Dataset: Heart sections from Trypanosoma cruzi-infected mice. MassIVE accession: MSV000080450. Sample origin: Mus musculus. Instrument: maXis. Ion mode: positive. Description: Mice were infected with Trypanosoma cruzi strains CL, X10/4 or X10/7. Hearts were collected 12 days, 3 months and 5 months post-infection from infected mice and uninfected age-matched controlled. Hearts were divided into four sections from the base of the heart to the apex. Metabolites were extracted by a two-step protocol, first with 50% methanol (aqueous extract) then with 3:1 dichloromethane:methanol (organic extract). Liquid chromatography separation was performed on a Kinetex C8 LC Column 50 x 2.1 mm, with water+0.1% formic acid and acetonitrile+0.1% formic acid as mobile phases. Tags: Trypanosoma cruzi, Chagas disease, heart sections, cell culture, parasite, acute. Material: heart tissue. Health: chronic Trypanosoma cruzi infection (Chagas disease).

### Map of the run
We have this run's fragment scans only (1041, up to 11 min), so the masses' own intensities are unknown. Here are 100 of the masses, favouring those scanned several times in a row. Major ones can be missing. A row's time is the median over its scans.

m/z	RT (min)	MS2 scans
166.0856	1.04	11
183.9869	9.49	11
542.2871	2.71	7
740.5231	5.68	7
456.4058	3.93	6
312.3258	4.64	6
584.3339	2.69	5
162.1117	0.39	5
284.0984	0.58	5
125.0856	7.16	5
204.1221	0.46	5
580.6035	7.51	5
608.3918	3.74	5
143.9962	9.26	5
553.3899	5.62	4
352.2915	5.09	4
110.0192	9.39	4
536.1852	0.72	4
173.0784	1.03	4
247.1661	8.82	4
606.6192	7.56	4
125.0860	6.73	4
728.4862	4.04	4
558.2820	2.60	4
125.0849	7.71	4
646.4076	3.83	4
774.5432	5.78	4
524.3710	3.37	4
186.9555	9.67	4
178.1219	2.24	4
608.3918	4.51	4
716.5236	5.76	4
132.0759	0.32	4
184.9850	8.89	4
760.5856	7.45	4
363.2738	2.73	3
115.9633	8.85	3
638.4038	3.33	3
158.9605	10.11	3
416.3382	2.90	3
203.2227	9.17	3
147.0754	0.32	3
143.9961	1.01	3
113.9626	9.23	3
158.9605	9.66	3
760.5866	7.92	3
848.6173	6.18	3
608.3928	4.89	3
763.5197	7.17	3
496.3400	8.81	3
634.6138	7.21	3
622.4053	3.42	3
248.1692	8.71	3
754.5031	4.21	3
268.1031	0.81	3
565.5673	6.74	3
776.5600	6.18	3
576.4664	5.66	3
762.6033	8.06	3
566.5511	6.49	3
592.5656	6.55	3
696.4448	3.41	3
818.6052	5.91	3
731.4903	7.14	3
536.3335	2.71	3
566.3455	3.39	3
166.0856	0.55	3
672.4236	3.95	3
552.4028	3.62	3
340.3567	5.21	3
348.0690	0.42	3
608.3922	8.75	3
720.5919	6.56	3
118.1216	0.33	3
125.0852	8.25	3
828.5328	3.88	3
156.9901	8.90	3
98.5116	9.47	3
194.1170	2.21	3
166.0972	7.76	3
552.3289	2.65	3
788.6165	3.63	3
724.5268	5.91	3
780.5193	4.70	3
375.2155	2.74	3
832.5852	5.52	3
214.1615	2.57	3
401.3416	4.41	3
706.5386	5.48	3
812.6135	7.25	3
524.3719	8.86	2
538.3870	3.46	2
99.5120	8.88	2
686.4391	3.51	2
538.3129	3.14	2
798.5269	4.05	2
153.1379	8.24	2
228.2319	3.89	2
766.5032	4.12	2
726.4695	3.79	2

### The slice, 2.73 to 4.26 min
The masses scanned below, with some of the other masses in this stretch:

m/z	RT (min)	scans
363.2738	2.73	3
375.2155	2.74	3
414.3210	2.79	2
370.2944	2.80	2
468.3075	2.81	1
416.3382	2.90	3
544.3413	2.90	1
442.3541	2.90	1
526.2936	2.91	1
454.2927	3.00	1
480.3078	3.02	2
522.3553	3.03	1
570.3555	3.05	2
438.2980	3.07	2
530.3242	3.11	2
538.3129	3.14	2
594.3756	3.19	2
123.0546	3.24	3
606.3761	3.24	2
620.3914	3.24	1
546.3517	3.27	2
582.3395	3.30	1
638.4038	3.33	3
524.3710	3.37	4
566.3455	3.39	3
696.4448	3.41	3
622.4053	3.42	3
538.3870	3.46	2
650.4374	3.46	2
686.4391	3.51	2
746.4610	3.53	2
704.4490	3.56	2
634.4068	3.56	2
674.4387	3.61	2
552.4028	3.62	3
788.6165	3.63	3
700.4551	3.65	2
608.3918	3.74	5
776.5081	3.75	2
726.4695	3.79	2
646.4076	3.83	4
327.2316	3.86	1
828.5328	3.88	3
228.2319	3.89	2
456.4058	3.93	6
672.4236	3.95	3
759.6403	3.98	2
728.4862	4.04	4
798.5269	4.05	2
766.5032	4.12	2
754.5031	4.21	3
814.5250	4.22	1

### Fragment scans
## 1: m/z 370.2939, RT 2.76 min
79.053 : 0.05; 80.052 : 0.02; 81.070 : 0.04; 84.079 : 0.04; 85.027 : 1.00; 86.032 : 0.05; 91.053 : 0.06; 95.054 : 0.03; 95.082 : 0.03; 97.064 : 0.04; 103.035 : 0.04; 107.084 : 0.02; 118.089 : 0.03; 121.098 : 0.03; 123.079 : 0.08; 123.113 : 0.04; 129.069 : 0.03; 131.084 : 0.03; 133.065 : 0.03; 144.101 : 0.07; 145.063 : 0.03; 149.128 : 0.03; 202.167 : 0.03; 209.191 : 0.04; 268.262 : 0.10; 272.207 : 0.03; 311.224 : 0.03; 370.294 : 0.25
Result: Fragments are those of a acylcarnitine. Mass fits CAR 14:1, C21H39NO4, as [M+H]+.

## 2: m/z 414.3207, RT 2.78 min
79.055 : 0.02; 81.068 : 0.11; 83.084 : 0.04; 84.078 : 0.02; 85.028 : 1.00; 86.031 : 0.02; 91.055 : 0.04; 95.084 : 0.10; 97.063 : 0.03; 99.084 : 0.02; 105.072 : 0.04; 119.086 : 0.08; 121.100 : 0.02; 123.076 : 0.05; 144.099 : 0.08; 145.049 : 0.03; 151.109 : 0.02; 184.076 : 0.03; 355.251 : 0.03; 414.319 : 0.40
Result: Fragment formulas: 119.086 C9H11+, 95.084 C7H11+, 85.028 C4H5O2+, 81.068 C6H9+. CAR 16:1;O, C23H43NO5, [M+H]+; acylcarnitine by its class-specific fragments.

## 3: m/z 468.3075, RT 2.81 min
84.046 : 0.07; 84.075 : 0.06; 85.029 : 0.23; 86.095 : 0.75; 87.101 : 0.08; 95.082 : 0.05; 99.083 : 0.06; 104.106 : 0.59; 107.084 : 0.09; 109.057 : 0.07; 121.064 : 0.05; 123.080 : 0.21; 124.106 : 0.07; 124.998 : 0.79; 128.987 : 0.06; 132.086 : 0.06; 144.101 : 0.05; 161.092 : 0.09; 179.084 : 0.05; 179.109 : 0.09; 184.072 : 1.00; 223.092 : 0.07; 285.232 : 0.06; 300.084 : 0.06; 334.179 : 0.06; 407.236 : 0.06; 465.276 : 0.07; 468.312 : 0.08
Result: Assigned ions: 123.080 C8H11O+, 104.106 C5H14NO+, 86.095 C5H12N+, 85.029 C4H5O2+. lysophosphatidylcholine; LPC 14:0; C22H46NO7P; [M+H]+.

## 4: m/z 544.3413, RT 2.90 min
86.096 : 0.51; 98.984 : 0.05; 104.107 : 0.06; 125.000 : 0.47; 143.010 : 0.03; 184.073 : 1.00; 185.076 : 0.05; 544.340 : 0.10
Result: Fragment formulas: 104.107 C5H14NO+, 86.096 C5H12N+. LPC 20:4, C28H50NO7P, [M+H]+; lysophosphatidylcholine by its class-specific fragments.

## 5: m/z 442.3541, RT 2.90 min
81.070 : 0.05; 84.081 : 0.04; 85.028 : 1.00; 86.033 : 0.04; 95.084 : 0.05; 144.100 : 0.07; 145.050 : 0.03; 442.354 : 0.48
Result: Fragment formulas: 144.100 C7H14NO2+, 85.028 C4H5O2+, 81.070 C6H9+. Lipid: CAR 18:1;O (C25H47NO5, [M+H]+).

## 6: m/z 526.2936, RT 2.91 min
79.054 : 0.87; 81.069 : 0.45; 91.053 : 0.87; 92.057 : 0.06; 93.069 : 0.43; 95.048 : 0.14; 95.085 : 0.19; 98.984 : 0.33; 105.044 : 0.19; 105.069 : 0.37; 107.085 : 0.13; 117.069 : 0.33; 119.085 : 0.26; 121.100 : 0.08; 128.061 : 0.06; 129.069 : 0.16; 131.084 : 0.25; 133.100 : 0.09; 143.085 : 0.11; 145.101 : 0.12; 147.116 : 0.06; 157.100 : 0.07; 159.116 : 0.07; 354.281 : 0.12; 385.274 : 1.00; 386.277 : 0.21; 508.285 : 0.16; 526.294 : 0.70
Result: Level 3: LPE 22:6 | C27H44NO7P | [M+H]+.

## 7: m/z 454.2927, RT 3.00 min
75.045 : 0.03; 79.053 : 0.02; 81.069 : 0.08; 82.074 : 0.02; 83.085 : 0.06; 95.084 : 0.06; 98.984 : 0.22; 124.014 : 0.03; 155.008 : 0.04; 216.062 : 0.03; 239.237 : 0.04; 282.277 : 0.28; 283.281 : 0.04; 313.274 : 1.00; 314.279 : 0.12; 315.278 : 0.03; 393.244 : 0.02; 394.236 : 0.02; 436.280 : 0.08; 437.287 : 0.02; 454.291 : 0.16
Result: Fragments are those of a lysophosphatidylethanolamine. Mass fits LPE 16:0, C21H44NO7P, as [M+H]+.

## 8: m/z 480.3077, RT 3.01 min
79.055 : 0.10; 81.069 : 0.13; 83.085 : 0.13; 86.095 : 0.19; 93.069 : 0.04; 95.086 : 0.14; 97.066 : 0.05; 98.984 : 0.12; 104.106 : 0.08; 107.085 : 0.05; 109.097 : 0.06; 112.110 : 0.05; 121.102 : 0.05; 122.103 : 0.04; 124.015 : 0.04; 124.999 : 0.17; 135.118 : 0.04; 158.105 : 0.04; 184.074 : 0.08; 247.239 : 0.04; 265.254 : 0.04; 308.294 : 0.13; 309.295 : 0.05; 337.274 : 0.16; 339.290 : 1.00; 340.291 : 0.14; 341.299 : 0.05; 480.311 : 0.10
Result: Fragments: 339.290 C21H39O3+, 337.274 C21H37O3+, 86.095 C5H12N+. Composition C23H47NO7P+; not identified further. (p = 1.00) Class: Glycerophospholipids.

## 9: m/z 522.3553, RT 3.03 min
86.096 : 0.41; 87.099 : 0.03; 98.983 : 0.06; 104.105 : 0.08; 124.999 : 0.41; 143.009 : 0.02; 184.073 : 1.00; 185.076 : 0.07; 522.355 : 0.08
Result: Assigned ions: 104.105 C5H14NO+, 98.983 H4O4P+, 86.096 C5H12N+. [M+H]+ of LPC 18:1, C26H52NO7P (rule-based lipid annotation).

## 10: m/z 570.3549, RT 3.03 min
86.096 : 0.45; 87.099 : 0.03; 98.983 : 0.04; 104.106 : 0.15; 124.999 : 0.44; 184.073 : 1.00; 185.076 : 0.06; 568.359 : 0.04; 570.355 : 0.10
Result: Assigned product ions: 104.106 C5H14NO+, 98.983 H4O4P+, 86.096 C5H12N+. LPC 22:5, C30H52NO7P, [M+H]+; lysophosphatidylcholine by its class-specific fragments.

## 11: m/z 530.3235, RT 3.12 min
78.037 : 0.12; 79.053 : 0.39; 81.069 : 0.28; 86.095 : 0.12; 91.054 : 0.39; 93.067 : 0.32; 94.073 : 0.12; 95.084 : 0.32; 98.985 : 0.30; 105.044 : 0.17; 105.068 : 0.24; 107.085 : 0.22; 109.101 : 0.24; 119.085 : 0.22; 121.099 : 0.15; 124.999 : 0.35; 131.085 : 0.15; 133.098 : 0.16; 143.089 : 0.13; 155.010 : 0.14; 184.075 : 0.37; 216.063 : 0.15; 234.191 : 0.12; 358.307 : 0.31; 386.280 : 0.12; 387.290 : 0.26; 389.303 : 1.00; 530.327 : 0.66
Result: Assigned ions: 389.303 C25H41O3+, 95.084 C7H11+, 91.054 C7H7+, 79.053 C6H7+. Composition C27H49NO7P+; not identified further. (p = 0.98)

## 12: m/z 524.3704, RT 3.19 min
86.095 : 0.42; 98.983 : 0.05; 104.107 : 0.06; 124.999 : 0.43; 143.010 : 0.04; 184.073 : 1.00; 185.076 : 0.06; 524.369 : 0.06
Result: Peaks explained: 104.107 C5H14NO+, 98.983 H4O4P+, 86.095 C5H12N+. Lipid: LPC 18:0 (C26H54NO7P, [M+H]+). Branching and the place of the chain on the backbone are not determined.

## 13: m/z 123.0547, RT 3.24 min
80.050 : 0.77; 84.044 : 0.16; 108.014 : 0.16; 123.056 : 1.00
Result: Peaks explained: 84.044 C4H6NO+, 80.050 C5H6N+. Likely formula C6H6N2O ([M+H]+, ion C6H7N2O+). (p = 0.96).
Chance of each structure for C6H6N2O [M+H]+:
48% Nicotinamide, NC(=O)c1cccnc1
14% Isonicotinamide, NC(=O)c1ccncc1
3% CC1=NNC(=O)C12C=C2 (in silico)
35% something else

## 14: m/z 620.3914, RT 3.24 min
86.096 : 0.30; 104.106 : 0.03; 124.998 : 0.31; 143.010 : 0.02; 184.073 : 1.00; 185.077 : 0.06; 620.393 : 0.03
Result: Composition C31H59NO9P+; not identified further. (p = 0.99)

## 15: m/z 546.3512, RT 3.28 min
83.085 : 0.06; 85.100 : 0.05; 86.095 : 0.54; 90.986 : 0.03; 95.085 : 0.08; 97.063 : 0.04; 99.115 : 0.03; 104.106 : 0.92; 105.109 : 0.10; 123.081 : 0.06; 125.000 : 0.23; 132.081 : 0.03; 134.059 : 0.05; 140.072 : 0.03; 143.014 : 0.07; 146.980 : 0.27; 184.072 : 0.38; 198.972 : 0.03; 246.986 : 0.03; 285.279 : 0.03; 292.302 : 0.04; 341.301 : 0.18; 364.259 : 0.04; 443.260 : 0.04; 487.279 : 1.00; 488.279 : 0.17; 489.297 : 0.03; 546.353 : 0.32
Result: Assigned ions: 487.279 C23H45NaO7P+, 341.301 C21H41O3+, 146.980 C2H5NaO4P+, 104.106 C5H14NO+, 86.095 C5H12N+, 83.085 C6H11+. [M+Na]+ of C26H54NO7P. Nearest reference: LPC 18:0; the fit is partial.

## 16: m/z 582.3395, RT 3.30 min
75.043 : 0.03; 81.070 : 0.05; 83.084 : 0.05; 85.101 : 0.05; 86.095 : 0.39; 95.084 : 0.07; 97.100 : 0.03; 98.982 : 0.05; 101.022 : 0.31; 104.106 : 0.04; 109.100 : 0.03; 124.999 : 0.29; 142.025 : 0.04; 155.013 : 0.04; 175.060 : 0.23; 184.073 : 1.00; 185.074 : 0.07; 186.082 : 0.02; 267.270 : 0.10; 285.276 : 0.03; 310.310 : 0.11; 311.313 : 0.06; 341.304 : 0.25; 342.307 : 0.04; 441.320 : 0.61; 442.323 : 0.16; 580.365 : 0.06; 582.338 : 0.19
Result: Assigned product ions: 441.320 C25H45O6+, 341.304 C21H41O3+, 310.310 C20H40NO+, 175.060 C7H11O5+, 101.022 C4H5O3+, 86.095 C5H12N+. Composition C27H53NO10P+; not identified further. (p = 0.94) Class: Glycerophospholipids.

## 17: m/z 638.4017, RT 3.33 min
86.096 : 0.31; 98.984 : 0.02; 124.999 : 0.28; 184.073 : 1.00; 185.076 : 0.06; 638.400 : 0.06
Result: Tentatively the lipid PC 23:1;O2 (C31H60NO10P, [M+H]+). (p = 0.64)

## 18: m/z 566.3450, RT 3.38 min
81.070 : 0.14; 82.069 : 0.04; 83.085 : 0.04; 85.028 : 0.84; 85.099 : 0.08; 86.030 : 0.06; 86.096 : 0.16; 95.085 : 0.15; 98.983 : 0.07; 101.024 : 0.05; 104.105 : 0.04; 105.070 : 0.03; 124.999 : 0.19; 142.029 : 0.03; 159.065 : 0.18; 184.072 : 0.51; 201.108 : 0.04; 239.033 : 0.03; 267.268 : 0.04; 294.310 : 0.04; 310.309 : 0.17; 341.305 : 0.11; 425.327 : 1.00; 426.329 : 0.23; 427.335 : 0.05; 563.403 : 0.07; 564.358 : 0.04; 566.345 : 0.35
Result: Fragment formulas: 425.327 C25H45O5+, 85.028 C4H5O2+. Composition C27H53NO9P+; not identified further. (p = 0.95)

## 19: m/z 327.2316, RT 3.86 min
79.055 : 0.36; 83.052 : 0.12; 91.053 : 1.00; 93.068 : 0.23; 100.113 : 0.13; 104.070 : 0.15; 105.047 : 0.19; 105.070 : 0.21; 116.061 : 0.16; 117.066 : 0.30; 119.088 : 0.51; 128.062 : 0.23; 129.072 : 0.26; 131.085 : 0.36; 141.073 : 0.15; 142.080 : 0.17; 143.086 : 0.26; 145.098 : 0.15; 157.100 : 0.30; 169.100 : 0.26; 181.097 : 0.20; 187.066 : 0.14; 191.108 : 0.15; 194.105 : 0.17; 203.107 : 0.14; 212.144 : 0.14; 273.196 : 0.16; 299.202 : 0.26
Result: Peaks explained: 169.100 C13H13+, 157.100 C12H13+, 131.085 C10H11+, 93.068 C7H9+, 91.053 C7H7+, 79.055 C6H7+. Tentative composition C22H31O2+.

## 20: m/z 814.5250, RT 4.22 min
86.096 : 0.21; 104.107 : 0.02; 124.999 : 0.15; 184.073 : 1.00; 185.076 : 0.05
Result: Tentative composition C43H77NO11P+. (p = 0.68) Class: Glycerophospholipids.

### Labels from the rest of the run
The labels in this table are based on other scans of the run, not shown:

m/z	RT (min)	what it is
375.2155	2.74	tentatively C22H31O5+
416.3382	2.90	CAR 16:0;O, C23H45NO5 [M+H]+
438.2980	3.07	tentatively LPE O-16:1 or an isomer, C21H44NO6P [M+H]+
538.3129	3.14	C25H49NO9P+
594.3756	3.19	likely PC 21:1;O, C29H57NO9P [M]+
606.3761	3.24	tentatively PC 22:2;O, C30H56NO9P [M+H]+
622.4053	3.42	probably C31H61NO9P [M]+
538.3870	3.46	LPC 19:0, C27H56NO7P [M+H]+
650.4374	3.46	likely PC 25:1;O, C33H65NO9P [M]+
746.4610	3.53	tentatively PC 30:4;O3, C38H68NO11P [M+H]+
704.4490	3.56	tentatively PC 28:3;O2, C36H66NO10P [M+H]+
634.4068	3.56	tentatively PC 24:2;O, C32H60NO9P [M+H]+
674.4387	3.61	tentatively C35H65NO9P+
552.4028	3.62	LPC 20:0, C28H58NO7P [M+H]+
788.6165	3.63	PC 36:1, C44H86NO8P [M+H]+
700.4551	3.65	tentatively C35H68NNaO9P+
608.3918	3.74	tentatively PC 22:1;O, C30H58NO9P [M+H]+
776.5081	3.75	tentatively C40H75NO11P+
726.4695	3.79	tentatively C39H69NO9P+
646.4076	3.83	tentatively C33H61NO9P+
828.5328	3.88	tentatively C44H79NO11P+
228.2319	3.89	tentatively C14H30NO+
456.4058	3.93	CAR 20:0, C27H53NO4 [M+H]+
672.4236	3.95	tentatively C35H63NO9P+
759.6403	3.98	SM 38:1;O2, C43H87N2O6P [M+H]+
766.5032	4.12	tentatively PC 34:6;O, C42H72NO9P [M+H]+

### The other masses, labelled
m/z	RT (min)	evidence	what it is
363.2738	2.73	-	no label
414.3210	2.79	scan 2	CAR 16:1;O, C23H43NO5 [M+H]+
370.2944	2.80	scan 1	CAR 14:1, C21H39NO4 [M+H]+
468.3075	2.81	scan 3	LPC 14:0, C22H46NO7P [M+H]+
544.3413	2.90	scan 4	LPC 20:4, C28H50NO7P [M+H]+
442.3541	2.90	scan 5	CAR 18:1;O, C25H47NO5 [M+H]+
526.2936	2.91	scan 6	LPE 22:6, C27H44NO7P [M+H]+
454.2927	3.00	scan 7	LPE 16:0, C21H44NO7P [M+H]+
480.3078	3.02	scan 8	C23H47NO7P+
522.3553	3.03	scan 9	LPC 18:1, C26H52NO7P [M+H]+
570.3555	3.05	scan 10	LPC 22:5, C30H52NO7P [M+H]+
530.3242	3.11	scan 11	C27H49NO7P+
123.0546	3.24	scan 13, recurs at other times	probably C6H6N2O [M+H]+ (perhaps background, or a peak's tail)
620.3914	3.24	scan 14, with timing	probably [M+H-H2O]+ of the molecule that gives 638.4038 (tentatively PC 23:1;O2)
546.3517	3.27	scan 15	tentatively LPC 18:0 or an isomer, C26H54NO7P [M+Na]+
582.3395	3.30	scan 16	C27H53NO10P+
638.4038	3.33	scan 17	tentatively PC 23:1;O2, C31H60NO10P [M+H]+
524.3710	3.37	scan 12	LPC 18:0, C26H54NO7P [M+H]+
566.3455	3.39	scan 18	C27H53NO9P+
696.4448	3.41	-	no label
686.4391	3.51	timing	probably [M+H-H2O]+ of the molecule that gives 704.4490 (tentatively PC 28:3;O2)
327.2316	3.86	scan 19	tentatively C22H31O2+
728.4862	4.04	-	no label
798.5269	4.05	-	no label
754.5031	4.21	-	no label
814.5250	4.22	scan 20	tentatively C43H77NO11P+

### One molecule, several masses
- At 3.33 min, 2 masses probably come from one molecule, tentatively PC 23:1;O2 (C31H60NO10P): 638.4038 [M+H]+ and 620.3914 [M+H-H2O]+.
- At 3.56 min, 2 masses probably come from one molecule, tentatively PC 28:3;O2 (C36H66NO10P): 704.4490 [M+H]+ and 686.4391 [M+H-H2O]+.